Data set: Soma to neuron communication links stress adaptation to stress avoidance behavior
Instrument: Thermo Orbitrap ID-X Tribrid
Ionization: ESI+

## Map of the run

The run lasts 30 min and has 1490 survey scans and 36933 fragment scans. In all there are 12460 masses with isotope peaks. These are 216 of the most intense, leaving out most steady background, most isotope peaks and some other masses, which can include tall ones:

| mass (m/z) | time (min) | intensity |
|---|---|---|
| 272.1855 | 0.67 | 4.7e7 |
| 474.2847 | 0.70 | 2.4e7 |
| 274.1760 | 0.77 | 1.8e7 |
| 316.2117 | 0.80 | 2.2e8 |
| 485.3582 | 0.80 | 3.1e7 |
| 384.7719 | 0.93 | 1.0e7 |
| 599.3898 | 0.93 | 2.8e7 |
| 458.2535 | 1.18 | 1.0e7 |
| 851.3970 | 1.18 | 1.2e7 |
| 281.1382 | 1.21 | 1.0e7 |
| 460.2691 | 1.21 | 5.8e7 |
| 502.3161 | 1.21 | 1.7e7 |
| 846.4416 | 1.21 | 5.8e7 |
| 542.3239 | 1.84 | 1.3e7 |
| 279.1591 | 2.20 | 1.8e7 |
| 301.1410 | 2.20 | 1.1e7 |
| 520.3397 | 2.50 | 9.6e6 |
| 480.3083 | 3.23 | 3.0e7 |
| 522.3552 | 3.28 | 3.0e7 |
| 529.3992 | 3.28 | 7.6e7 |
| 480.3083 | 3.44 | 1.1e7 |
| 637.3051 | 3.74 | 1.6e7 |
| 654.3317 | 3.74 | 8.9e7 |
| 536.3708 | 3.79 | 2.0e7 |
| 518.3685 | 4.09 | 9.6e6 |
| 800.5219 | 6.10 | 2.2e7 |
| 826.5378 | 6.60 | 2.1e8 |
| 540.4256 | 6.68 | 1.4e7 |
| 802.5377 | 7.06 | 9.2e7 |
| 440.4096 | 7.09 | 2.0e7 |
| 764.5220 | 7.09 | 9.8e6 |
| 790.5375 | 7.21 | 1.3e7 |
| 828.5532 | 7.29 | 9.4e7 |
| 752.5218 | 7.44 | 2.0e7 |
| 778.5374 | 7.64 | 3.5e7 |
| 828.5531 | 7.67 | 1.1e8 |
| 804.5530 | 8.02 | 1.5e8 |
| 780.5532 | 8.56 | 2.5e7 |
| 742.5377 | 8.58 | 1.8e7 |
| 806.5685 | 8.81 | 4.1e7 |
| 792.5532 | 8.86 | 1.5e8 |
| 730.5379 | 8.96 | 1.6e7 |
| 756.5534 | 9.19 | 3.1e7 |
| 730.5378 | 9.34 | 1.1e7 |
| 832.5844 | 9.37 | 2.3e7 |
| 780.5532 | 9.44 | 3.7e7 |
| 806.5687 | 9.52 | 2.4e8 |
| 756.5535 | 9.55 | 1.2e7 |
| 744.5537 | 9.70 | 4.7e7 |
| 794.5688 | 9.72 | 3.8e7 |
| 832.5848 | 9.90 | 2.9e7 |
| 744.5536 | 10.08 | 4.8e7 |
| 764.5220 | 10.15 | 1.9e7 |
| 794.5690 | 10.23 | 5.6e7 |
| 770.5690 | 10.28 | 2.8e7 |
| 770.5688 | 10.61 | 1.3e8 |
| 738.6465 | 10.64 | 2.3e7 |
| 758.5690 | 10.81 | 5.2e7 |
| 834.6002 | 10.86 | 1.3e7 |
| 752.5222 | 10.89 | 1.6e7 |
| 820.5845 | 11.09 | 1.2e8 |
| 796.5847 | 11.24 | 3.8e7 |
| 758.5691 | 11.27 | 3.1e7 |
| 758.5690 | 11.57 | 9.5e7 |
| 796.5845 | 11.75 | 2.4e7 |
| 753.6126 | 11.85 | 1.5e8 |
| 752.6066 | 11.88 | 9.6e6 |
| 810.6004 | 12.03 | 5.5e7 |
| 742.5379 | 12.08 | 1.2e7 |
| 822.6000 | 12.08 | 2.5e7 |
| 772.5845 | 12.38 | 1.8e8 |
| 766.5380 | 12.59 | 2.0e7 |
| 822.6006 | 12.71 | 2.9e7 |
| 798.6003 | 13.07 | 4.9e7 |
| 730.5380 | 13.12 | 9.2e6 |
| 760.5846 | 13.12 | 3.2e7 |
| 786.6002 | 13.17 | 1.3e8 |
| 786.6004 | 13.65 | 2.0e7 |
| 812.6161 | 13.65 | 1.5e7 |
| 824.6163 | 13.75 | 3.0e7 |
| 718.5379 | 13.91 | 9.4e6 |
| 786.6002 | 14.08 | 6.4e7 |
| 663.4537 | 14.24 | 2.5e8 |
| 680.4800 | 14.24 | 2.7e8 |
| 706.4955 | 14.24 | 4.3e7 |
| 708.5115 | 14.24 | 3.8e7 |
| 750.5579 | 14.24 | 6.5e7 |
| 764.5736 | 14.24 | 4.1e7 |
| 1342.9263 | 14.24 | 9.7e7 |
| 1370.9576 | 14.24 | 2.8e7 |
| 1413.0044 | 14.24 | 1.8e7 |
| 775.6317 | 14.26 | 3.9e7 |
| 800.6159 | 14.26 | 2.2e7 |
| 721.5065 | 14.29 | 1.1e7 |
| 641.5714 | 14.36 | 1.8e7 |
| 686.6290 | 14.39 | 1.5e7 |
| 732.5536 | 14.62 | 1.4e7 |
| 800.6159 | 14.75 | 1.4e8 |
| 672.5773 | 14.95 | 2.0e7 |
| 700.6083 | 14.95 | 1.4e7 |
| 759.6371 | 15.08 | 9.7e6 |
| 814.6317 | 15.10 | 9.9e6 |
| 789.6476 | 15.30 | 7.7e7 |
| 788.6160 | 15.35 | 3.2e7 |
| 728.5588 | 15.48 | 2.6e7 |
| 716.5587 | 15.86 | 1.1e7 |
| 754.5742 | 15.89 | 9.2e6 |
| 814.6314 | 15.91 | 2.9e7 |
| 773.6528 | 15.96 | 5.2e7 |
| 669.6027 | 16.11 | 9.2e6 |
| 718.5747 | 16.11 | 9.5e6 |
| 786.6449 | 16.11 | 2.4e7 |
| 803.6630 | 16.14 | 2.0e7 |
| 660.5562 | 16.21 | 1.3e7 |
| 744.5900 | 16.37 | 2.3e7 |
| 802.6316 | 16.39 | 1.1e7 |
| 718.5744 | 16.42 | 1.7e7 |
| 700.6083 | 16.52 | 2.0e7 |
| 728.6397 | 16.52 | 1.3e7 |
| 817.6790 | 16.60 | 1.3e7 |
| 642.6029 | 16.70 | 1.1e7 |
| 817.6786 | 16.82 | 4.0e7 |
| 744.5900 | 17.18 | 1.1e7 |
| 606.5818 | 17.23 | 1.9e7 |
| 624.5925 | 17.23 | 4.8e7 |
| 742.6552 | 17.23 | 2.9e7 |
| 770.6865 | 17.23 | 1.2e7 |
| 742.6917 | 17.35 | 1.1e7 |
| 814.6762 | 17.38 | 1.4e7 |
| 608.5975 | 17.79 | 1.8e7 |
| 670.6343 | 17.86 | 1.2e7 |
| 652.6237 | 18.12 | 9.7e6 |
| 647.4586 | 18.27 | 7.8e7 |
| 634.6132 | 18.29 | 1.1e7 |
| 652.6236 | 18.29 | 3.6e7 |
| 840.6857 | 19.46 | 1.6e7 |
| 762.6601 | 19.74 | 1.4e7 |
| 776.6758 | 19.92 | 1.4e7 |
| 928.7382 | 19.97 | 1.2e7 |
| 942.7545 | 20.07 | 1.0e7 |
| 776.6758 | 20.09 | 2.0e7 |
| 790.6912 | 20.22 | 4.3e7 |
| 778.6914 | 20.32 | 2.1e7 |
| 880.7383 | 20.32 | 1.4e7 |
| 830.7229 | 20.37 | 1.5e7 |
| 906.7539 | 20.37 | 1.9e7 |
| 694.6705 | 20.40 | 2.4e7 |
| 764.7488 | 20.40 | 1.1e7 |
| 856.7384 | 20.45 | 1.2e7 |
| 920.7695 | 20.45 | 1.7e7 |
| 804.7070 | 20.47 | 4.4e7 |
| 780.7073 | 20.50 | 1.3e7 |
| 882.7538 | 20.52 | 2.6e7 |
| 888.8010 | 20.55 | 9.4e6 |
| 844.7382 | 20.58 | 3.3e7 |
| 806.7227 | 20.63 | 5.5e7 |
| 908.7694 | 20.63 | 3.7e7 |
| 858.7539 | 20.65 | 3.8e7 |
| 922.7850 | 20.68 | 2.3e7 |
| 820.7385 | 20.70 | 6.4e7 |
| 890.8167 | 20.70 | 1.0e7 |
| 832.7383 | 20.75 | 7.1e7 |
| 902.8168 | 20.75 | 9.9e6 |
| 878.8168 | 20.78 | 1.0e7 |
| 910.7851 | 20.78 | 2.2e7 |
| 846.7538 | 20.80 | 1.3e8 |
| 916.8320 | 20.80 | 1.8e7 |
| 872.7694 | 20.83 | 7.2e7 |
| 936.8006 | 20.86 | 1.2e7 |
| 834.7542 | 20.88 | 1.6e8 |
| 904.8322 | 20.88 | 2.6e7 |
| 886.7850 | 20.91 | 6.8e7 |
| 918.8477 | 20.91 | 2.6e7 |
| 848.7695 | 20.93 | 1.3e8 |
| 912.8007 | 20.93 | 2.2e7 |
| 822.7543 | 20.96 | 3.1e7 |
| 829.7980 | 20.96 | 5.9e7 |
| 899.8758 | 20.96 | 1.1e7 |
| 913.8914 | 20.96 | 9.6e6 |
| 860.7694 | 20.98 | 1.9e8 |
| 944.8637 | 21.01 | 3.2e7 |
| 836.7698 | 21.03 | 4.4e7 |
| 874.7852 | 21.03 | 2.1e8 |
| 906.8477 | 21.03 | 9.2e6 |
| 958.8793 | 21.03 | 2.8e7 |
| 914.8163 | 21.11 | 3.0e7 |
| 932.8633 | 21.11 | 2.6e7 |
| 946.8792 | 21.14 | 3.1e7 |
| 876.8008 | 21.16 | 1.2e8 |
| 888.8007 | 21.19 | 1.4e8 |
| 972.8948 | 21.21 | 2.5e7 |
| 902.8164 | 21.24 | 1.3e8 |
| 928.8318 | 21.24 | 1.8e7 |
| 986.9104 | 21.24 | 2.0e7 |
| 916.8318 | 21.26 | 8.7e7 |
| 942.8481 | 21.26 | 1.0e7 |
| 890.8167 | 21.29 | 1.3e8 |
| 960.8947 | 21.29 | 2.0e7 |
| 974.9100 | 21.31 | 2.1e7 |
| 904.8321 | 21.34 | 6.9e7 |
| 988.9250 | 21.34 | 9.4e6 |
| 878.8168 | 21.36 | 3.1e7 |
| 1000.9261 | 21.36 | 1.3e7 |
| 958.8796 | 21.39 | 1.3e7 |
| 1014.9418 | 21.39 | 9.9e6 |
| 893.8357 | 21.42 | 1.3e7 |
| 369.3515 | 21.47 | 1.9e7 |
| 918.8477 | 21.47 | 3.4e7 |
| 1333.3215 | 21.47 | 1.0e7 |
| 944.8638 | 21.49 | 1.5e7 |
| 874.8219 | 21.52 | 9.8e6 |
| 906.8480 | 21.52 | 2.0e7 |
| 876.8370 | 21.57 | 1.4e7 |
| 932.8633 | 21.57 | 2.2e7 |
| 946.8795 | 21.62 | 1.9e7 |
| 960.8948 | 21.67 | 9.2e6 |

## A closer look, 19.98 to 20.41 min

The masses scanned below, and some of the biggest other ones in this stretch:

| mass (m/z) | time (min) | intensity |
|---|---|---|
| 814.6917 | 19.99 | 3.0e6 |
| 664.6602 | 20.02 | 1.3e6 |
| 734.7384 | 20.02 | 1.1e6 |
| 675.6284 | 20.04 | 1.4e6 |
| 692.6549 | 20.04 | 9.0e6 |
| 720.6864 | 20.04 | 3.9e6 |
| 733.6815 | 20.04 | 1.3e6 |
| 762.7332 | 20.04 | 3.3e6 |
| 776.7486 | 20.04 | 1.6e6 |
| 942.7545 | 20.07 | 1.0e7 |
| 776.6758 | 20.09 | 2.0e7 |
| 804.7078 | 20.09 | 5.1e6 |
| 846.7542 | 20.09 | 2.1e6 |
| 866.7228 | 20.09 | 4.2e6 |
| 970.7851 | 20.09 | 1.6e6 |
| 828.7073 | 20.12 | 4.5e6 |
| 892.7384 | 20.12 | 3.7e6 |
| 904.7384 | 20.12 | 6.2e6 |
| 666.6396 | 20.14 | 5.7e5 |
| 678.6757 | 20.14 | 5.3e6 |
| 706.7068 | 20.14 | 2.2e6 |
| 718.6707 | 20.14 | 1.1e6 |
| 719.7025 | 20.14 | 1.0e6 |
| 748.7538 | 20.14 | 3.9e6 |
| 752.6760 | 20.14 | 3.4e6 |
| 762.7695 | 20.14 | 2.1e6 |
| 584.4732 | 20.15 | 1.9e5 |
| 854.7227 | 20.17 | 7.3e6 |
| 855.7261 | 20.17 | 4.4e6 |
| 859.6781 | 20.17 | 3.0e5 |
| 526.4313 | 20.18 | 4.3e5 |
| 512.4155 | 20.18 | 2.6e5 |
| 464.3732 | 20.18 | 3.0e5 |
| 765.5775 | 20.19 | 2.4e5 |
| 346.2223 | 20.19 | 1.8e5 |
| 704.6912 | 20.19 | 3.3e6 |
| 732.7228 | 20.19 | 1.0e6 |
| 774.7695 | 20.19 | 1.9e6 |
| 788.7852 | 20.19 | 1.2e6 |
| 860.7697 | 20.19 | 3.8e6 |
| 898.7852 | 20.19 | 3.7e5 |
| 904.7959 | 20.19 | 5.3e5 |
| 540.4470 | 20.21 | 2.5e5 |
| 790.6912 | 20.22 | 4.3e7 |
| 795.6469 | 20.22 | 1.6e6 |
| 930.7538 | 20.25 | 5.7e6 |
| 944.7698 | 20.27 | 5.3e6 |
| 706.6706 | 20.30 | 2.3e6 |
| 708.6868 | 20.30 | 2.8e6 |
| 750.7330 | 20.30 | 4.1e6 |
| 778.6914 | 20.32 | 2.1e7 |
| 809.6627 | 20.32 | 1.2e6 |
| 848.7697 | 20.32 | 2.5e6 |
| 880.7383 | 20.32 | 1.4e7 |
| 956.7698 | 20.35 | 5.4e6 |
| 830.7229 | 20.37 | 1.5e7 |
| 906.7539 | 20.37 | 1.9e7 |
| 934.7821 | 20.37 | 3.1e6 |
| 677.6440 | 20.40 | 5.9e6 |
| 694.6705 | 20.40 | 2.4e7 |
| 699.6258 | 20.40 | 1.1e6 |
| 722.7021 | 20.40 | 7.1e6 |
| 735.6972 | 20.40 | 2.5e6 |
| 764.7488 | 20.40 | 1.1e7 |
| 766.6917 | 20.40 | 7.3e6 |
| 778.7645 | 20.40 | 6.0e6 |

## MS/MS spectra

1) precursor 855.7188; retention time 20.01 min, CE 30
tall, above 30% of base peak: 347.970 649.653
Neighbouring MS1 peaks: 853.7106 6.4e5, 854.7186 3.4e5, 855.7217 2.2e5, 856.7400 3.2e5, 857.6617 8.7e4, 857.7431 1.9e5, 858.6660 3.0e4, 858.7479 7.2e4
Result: Best ion formula, uncertain: C53H95N2O6+. Another ion of the same compound would help confirm this. Some main peaks are unassigned, so the spectrum may be mixed.

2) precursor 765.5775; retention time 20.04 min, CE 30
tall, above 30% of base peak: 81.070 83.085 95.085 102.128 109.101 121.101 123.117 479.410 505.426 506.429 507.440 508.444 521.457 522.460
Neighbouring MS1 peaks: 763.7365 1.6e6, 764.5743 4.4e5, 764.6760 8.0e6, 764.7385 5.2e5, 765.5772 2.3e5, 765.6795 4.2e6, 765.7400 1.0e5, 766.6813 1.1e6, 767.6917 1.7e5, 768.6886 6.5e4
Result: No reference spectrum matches. No formula scored well. By mass alone: 123.117 C9H15+, 121.101 C9H13+, 109.101 C8H13+, 102.128 C6H16N+, 95.085 C7H11+, 83.085 C6H11+, 81.070 C6H9+. The spectrum may be mixed.

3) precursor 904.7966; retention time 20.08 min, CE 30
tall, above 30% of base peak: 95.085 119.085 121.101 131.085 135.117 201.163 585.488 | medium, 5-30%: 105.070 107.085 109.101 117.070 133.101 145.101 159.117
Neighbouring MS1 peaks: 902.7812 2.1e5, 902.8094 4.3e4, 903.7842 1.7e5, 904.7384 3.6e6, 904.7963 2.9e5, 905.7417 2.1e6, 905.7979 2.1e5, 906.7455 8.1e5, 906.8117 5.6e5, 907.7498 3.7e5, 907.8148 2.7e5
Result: Ion formula C56H106NO7+; adduct and structure open. Confidence 0.94. Likely class: Glycerolipids. A better scan would help confirm this. The spectrum may be mixed.
Peak formulas, by exact mass: 201.163 = C15H21+; 159.117 = C12H15+; 145.101 = C11H13+; 135.117 = C10H15+; 133.101 = C10H13+; 131.085 = C10H11+; 121.101 = C9H13+; 119.085 = C9H11+; 117.070 = C9H9+; 109.101 = C8H13+; 107.085 = C8H11+; 105.070 = C8H9+; 95.085 = C7H11+

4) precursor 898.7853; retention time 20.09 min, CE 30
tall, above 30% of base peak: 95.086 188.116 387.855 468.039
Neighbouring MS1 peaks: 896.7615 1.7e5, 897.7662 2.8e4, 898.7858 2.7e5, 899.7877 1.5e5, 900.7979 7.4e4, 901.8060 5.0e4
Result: Ion formula C57H104NO6+; adduct and structure open. A better scan would help confirm this.

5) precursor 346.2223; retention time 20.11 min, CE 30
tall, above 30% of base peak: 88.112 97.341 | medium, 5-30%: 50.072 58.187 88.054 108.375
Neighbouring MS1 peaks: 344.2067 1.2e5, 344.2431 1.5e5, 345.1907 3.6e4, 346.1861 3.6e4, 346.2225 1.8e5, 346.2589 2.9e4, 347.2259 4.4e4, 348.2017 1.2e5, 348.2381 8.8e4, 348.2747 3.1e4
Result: Best ion formula, uncertain: C17H32NO6+. A better scan would help confirm this. Some main peaks are unassigned, so the spectrum may be mixed.

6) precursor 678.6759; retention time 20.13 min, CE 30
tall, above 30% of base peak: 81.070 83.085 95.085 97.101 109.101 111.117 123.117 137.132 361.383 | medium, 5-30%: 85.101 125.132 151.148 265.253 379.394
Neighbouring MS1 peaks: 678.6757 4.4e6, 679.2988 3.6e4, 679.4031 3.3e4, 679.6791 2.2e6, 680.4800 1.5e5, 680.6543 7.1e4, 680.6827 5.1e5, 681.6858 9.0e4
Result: Likely formula C44H84O3 ([M+NH4]+, ion C44H88NO3+). Confidence 0.96.
Peak formulas, by exact mass: 361.383 = C26H49+; 265.253 = C18H33O+; 151.148 = C11H19+; 137.132 = C10H17+; 125.132 = C9H17+; 123.117 = C9H15+; 111.117 = C8H15+; 109.101 = C8H13+; 97.101 = C7H13+; 95.085 = C7H11+; 85.101 = C6H13+; 83.085 = C6H11+; 81.070 = C6H9+

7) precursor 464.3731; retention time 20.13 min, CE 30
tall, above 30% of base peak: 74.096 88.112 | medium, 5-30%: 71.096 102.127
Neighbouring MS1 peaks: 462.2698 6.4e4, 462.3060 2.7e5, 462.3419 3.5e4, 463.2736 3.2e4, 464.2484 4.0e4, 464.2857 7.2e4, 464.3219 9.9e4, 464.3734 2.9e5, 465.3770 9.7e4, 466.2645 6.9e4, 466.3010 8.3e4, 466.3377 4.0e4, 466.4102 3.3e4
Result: Ion formula C28H50NO4+; adduct and structure open. Confidence 0.98.
Peak formulas, by exact mass: 102.127 = C6H16N+; 88.112 = C5H14N+; 74.096 = C4H12N+

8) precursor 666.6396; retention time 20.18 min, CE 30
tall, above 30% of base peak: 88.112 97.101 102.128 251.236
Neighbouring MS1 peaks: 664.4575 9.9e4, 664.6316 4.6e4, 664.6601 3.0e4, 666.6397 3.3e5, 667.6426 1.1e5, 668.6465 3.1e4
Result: Ion formula C42H84NO4+; adduct and structure open. Confidence 0.97.
Peak formulas, by exact mass: 251.236 = C17H31O+; 97.101 = C7H13+

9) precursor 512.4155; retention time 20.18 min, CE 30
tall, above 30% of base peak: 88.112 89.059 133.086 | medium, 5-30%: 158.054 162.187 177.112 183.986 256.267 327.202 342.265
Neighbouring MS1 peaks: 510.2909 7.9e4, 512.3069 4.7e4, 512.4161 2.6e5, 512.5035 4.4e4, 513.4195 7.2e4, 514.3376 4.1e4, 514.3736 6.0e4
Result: Ion formula C26H58NO8+; adduct and structure open. Confidence 0.99.
Peak formulas, by exact mass: 327.202 = C14H31O8+; 177.112 = C8H17O4+; 133.086 = C6H13O3+; 89.059 = C4H9O2+

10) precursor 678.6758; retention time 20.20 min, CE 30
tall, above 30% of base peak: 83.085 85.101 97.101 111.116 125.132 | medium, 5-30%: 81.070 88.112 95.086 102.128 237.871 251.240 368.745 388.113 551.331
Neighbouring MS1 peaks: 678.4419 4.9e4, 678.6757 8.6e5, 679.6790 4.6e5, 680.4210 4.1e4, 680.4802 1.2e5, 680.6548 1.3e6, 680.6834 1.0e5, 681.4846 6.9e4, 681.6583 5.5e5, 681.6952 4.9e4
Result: Ion formula C44H88NO3+; adduct and structure open. Confidence 0.98.
Peak formulas, by exact mass: 125.132 = C9H17+; 111.116 = C8H15+; 97.101 = C7H13+; 95.086 = C7H11+; 85.101 = C6H13+; 83.085 = C6H11+; 81.070 = C6H9+

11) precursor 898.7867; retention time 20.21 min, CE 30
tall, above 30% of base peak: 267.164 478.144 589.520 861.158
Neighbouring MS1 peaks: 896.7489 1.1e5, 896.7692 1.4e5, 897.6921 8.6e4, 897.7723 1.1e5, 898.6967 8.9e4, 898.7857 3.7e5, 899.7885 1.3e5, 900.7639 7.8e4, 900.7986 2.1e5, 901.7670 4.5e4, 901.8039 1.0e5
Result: Best ion formula, uncertain: C57H104NO6+.

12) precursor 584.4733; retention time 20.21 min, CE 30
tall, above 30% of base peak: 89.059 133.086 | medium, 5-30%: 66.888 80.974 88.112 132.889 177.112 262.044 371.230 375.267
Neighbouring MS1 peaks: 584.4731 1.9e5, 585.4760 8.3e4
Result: Ion formula C30H66NO9+; adduct and structure open. Confidence 0.97. Likely class: Organooxygen compounds.
Peak formulas, by exact mass: 177.112 = C8H17O4+; 133.086 = C6H13O3+; 89.059 = C4H9O2+

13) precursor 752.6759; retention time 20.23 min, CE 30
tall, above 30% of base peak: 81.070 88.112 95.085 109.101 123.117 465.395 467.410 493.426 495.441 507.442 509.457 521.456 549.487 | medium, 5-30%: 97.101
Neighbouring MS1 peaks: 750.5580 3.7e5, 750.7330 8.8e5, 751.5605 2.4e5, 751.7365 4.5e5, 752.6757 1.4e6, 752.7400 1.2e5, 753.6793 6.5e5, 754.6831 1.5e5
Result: Ion formula C46H90NO6+; adduct and structure open. Confidence 1.00.
Peak formulas, by exact mass: 549.487 = C35H65O4+; 521.456 = C33H61O4+; 509.457 = C32H61O4+; 495.441 = C31H59O4+; 467.410 = C29H55O4+; 123.117 = C9H15+; 109.101 = C8H13+; 97.101 = C7H13+; 95.085 = C7H11+; 81.070 = C6H9+

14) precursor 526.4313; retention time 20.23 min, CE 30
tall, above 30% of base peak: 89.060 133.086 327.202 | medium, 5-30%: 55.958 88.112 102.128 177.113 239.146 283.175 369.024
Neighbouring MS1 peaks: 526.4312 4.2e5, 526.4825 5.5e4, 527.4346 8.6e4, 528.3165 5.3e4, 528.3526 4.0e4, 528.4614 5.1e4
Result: Ion formula C27H60NO8+; adduct and structure open. Confidence 0.99. Likely class: Organooxygen compounds.
Peak formulas, by exact mass: 283.175 = C12H27O7+

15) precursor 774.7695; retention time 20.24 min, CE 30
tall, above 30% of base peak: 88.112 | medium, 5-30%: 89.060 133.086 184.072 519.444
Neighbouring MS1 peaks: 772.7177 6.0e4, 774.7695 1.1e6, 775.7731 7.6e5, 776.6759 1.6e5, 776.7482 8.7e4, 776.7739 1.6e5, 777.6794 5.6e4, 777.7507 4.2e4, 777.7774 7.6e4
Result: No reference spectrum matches. No formula scored well. By mass alone: 89.060 C4H9O2+, 88.112 C5H14N+.

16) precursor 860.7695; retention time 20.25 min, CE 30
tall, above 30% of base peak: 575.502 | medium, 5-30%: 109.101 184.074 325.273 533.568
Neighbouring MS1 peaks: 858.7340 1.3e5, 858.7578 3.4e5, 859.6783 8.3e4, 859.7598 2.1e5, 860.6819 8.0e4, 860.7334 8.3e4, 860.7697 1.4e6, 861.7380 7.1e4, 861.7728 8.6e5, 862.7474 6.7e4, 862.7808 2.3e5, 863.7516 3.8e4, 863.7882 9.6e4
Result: triacylglycerol; TG 51:3; C54H98O6; [M+NH4]+.
Peak formulas, by exact mass: 575.502 = C37H67O4+; 325.273 = C20H37O3+; 109.101 = C8H13+

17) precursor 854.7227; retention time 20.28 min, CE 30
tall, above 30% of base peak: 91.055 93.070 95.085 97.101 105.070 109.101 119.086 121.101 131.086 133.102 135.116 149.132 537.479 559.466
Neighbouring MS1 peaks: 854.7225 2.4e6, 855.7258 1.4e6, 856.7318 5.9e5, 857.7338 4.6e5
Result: Ion formula C54H96NO6+; adduct and structure open. Confidence 1.00.
Peak formulas, by exact mass: 149.132 = C11H17+; 135.116 = C10H15+; 133.102 = C10H13+; 131.086 = C10H11+; 121.101 = C9H13+; 119.086 = C9H11+; 109.101 = C8H13+; 105.070 = C8H9+; 97.101 = C7H13+; 95.085 = C7H11+; 93.070 = C7H9+; 91.055 = C7H7+

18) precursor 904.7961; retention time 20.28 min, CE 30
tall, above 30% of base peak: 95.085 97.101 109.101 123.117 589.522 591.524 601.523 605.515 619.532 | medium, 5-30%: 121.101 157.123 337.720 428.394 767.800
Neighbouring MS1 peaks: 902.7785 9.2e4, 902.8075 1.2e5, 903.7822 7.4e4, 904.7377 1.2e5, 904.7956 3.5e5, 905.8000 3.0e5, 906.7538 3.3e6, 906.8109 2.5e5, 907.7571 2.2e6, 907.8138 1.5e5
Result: Ion formula C56H106NO7+; adduct and structure open. A better scan would help confirm this.

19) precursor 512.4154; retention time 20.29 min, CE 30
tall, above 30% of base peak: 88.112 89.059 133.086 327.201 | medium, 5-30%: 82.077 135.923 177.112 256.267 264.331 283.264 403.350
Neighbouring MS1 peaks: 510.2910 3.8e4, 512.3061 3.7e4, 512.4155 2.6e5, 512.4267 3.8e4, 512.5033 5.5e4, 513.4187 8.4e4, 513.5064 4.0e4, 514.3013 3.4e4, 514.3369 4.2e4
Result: Ion formula C26H58NO8+; adduct and structure open. Confidence 0.99. Likely class: Organooxygen compounds.
Peak formulas, by exact mass: 327.201 = C14H31O8+; 177.112 = C8H17O4+; 133.086 = C6H13O3+; 89.059 = C4H9O2+

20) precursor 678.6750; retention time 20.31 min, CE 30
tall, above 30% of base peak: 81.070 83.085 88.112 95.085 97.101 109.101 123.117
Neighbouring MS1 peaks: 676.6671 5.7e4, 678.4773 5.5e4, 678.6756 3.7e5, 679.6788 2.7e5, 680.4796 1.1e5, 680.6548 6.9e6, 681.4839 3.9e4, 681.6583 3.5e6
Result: Best ion formula, uncertain: C44H88NO3+. Confidence 0.81.
Peak formulas, by exact mass: 123.117 = C9H15+; 109.101 = C8H13+; 97.101 = C7H13+; 95.085 = C7H11+; 83.085 = C6H11+; 81.070 = C6H9+

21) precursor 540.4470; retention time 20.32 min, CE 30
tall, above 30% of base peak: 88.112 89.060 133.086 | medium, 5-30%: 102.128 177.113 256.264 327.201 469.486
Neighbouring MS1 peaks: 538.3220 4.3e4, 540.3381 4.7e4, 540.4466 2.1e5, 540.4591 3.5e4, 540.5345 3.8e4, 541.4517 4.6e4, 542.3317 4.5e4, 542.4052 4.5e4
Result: Ion formula C28H62NO8+; adduct and structure open. Confidence 0.98.
Peak formulas, by exact mass: 327.201 = C14H31O8+; 256.264 = C16H34NO+

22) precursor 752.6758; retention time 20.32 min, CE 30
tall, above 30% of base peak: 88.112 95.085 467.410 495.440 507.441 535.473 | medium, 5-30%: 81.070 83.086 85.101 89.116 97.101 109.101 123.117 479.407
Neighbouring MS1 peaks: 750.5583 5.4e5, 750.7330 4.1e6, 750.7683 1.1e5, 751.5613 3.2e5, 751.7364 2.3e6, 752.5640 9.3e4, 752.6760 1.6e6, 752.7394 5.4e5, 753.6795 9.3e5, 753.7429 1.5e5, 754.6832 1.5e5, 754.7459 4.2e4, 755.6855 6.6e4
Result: Ion formula C46H90NO6+; adduct and structure open. Confidence 1.00.
Peak formulas, by exact mass: 535.473 = C34H63O4+; 495.440 = C31H59O4+; 467.410 = C29H55O4+; 123.117 = C9H15+; 109.101 = C8H13+; 97.101 = C7H13+; 95.085 = C7H11+; 85.101 = C6H13+; 83.086 = C6H11+; 81.070 = C6H9+

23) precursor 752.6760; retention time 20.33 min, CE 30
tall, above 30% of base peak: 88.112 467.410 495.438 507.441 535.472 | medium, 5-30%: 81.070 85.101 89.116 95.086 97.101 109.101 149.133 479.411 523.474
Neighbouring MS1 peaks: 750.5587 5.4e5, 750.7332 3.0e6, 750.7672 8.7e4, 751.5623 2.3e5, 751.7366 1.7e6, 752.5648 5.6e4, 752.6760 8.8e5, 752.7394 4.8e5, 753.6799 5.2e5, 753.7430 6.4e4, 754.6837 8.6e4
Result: Ion formula C46H90NO6+; adduct and structure open. Confidence 1.00.
Peak formulas, by exact mass: 535.472 = C34H63O4+; 507.441 = C32H59O4+; 467.410 = C29H55O4+; 149.133 = C11H17+; 109.101 = C8H13+; 97.101 = C7H13+; 95.086 = C7H11+; 85.101 = C6H13+; 81.070 = C6H9+

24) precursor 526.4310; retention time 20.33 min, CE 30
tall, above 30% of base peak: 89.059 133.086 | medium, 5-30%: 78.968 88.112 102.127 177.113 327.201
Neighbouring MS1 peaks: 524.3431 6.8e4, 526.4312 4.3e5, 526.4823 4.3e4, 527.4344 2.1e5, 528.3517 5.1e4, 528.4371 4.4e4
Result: Ion formula C27H60NO8+; adduct and structure open. Confidence 0.99. Likely class: Organooxygen compounds.
Peak formulas, by exact mass: 327.201 = C14H31O8+

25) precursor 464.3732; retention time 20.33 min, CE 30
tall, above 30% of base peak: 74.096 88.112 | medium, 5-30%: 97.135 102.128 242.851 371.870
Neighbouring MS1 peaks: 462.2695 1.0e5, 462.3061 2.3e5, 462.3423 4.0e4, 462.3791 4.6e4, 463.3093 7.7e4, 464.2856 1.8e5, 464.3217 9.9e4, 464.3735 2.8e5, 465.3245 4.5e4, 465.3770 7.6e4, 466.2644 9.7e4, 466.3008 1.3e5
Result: Ion formula C28H50NO4+; adduct and structure open. Confidence 0.98.
Peak formulas, by exact mass: 102.128 = C6H16N+; 88.112 = C5H14N+; 74.096 = C4H12N+

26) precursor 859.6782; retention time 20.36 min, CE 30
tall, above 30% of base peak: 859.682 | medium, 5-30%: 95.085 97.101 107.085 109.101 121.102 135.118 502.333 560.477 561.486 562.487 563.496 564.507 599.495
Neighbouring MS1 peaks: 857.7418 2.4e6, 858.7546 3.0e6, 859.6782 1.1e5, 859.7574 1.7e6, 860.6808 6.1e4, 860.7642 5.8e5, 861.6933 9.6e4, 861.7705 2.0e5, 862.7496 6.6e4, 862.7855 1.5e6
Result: Best ion formula, uncertain: C54H92NaO6+.
Peak formulas, by exact mass: 859.682 = C54H92NaO6+ (precursor); 121.102 = C9H13+; 109.101 = C8H13+; 107.085 = C8H11+; 97.101 = C7H13+; 95.085 = C7H11+

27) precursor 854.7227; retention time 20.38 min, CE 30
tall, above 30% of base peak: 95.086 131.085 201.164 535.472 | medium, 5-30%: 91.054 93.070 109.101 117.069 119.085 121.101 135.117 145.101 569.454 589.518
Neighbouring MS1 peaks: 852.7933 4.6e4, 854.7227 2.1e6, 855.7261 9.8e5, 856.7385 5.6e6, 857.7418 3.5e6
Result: Likely formula C54H92O6 ([M+NH4]+, ion C54H96NO6+). Confidence 0.99. Likely class: Glycerolipids.
Peak formulas, by exact mass: 589.518 = C38H69O4+; 535.472 = C34H63O4+; 201.164 = C15H21+; 145.101 = C11H13+; 135.117 = C10H15+; 131.085 = C10H11+; 121.101 = C9H13+; 119.085 = C9H11+; 117.069 = C9H9+; 109.101 = C8H13+; 95.086 = C7H11+; 93.070 = C7H9+; 91.054 = C7H7+

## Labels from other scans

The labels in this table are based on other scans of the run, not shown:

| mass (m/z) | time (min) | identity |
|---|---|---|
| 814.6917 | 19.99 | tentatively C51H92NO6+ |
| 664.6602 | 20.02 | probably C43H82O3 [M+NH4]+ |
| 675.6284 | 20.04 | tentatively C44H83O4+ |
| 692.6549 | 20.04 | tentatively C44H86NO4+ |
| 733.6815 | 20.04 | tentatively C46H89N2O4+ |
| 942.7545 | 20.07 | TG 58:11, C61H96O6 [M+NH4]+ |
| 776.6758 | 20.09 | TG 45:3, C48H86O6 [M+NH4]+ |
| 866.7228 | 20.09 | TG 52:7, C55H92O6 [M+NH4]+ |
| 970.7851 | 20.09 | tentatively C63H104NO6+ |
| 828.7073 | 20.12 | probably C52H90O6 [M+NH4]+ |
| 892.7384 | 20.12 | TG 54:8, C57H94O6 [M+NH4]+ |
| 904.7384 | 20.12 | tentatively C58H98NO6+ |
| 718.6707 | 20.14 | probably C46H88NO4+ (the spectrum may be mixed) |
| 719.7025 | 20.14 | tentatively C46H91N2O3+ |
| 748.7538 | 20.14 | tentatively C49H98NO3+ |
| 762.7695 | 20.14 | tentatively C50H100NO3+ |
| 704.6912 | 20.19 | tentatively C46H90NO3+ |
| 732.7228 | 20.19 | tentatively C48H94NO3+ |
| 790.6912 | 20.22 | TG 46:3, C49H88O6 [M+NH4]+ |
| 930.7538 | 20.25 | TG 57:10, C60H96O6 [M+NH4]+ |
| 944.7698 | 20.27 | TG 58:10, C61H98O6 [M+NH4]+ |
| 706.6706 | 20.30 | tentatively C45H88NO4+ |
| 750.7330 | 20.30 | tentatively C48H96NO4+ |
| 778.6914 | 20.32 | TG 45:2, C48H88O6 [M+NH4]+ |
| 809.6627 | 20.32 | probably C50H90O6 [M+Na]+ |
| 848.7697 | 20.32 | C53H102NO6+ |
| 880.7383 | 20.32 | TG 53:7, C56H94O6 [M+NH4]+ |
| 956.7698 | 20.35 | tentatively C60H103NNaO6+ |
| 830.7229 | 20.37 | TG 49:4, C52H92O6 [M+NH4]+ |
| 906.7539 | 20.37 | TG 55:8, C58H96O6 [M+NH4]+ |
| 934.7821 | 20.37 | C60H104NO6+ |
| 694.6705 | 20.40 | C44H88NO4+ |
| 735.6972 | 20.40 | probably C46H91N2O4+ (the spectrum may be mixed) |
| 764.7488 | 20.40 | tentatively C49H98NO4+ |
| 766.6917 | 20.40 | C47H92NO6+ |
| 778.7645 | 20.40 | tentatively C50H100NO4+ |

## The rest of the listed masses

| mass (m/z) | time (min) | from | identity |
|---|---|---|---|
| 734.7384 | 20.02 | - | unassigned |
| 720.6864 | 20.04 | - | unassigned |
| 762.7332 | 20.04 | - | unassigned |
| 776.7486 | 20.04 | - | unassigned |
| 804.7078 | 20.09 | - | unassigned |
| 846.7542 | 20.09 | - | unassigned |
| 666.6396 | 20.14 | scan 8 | C42H84NO4+ |
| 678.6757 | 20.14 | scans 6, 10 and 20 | probably C44H84O3 [M+NH4]+ |
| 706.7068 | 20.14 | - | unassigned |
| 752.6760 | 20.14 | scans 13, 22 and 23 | C46H90NO6+ |
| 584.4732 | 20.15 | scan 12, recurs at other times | C30H66NO9+ (perhaps background, or a peak's tail) |
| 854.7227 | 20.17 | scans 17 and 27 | probably C54H92O6 [M+NH4]+ |
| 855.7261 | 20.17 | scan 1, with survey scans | probably an isotope peak of 854.7227, and not the ion that its scan alone suggests |
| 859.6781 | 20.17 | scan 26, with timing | probably [M+Na]+ of the molecule that gives 854.7227 (C54H92O6) |
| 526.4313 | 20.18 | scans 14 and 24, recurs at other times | C27H60NO8+ (perhaps background, or a peak's tail) |
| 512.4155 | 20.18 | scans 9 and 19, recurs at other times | C26H58NO8+ (perhaps background, or a peak's tail) |
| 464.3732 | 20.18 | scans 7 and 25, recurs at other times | C28H50NO4+ (perhaps background, or a peak's tail) |
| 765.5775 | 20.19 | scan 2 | unassigned |
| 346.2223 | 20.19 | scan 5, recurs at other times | tentatively C17H32NO6+ (the spectrum may be mixed) (perhaps background, or a peak's tail) |
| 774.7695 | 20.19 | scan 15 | unassigned |
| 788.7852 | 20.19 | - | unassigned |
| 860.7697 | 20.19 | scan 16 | TG 51:3, C54H98O6 [M+NH4]+ |
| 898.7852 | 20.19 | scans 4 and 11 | probably C57H104NO6+ |
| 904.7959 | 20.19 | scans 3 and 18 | probably C56H106NO7+ (the spectrum may be mixed) |
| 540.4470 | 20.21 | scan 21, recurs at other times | C28H62NO8+ (perhaps background, or a peak's tail) |
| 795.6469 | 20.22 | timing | probably [M+Na]+ of the molecule that gives 790.6912 (TG 46:3) |
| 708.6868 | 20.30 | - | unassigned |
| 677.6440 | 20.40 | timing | probably [M+H]+ of the molecule that gives 694.6705 (C44H84O4) |
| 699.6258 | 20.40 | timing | probably [M+Na]+ of the molecule that gives 694.6705 (C44H84O4) |
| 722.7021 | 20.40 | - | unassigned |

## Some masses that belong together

- At 20.17 min, 2 masses probably come from one molecule, C54H92O6: 854.7227 [M+NH4]+ and 859.6781 [M+Na]+.
- At 20.22 min, 2 masses probably come from one molecule, TG 46:3 (C49H88O6): 790.6912 [M+NH4]+ and 795.6469 [M+Na]+.
- At 20.40 min, 3 masses probably come from one molecule, C44H84O4: 694.6705 [M+NH4]+, 677.6440 [M+H]+ and 699.6258 [M+Na]+.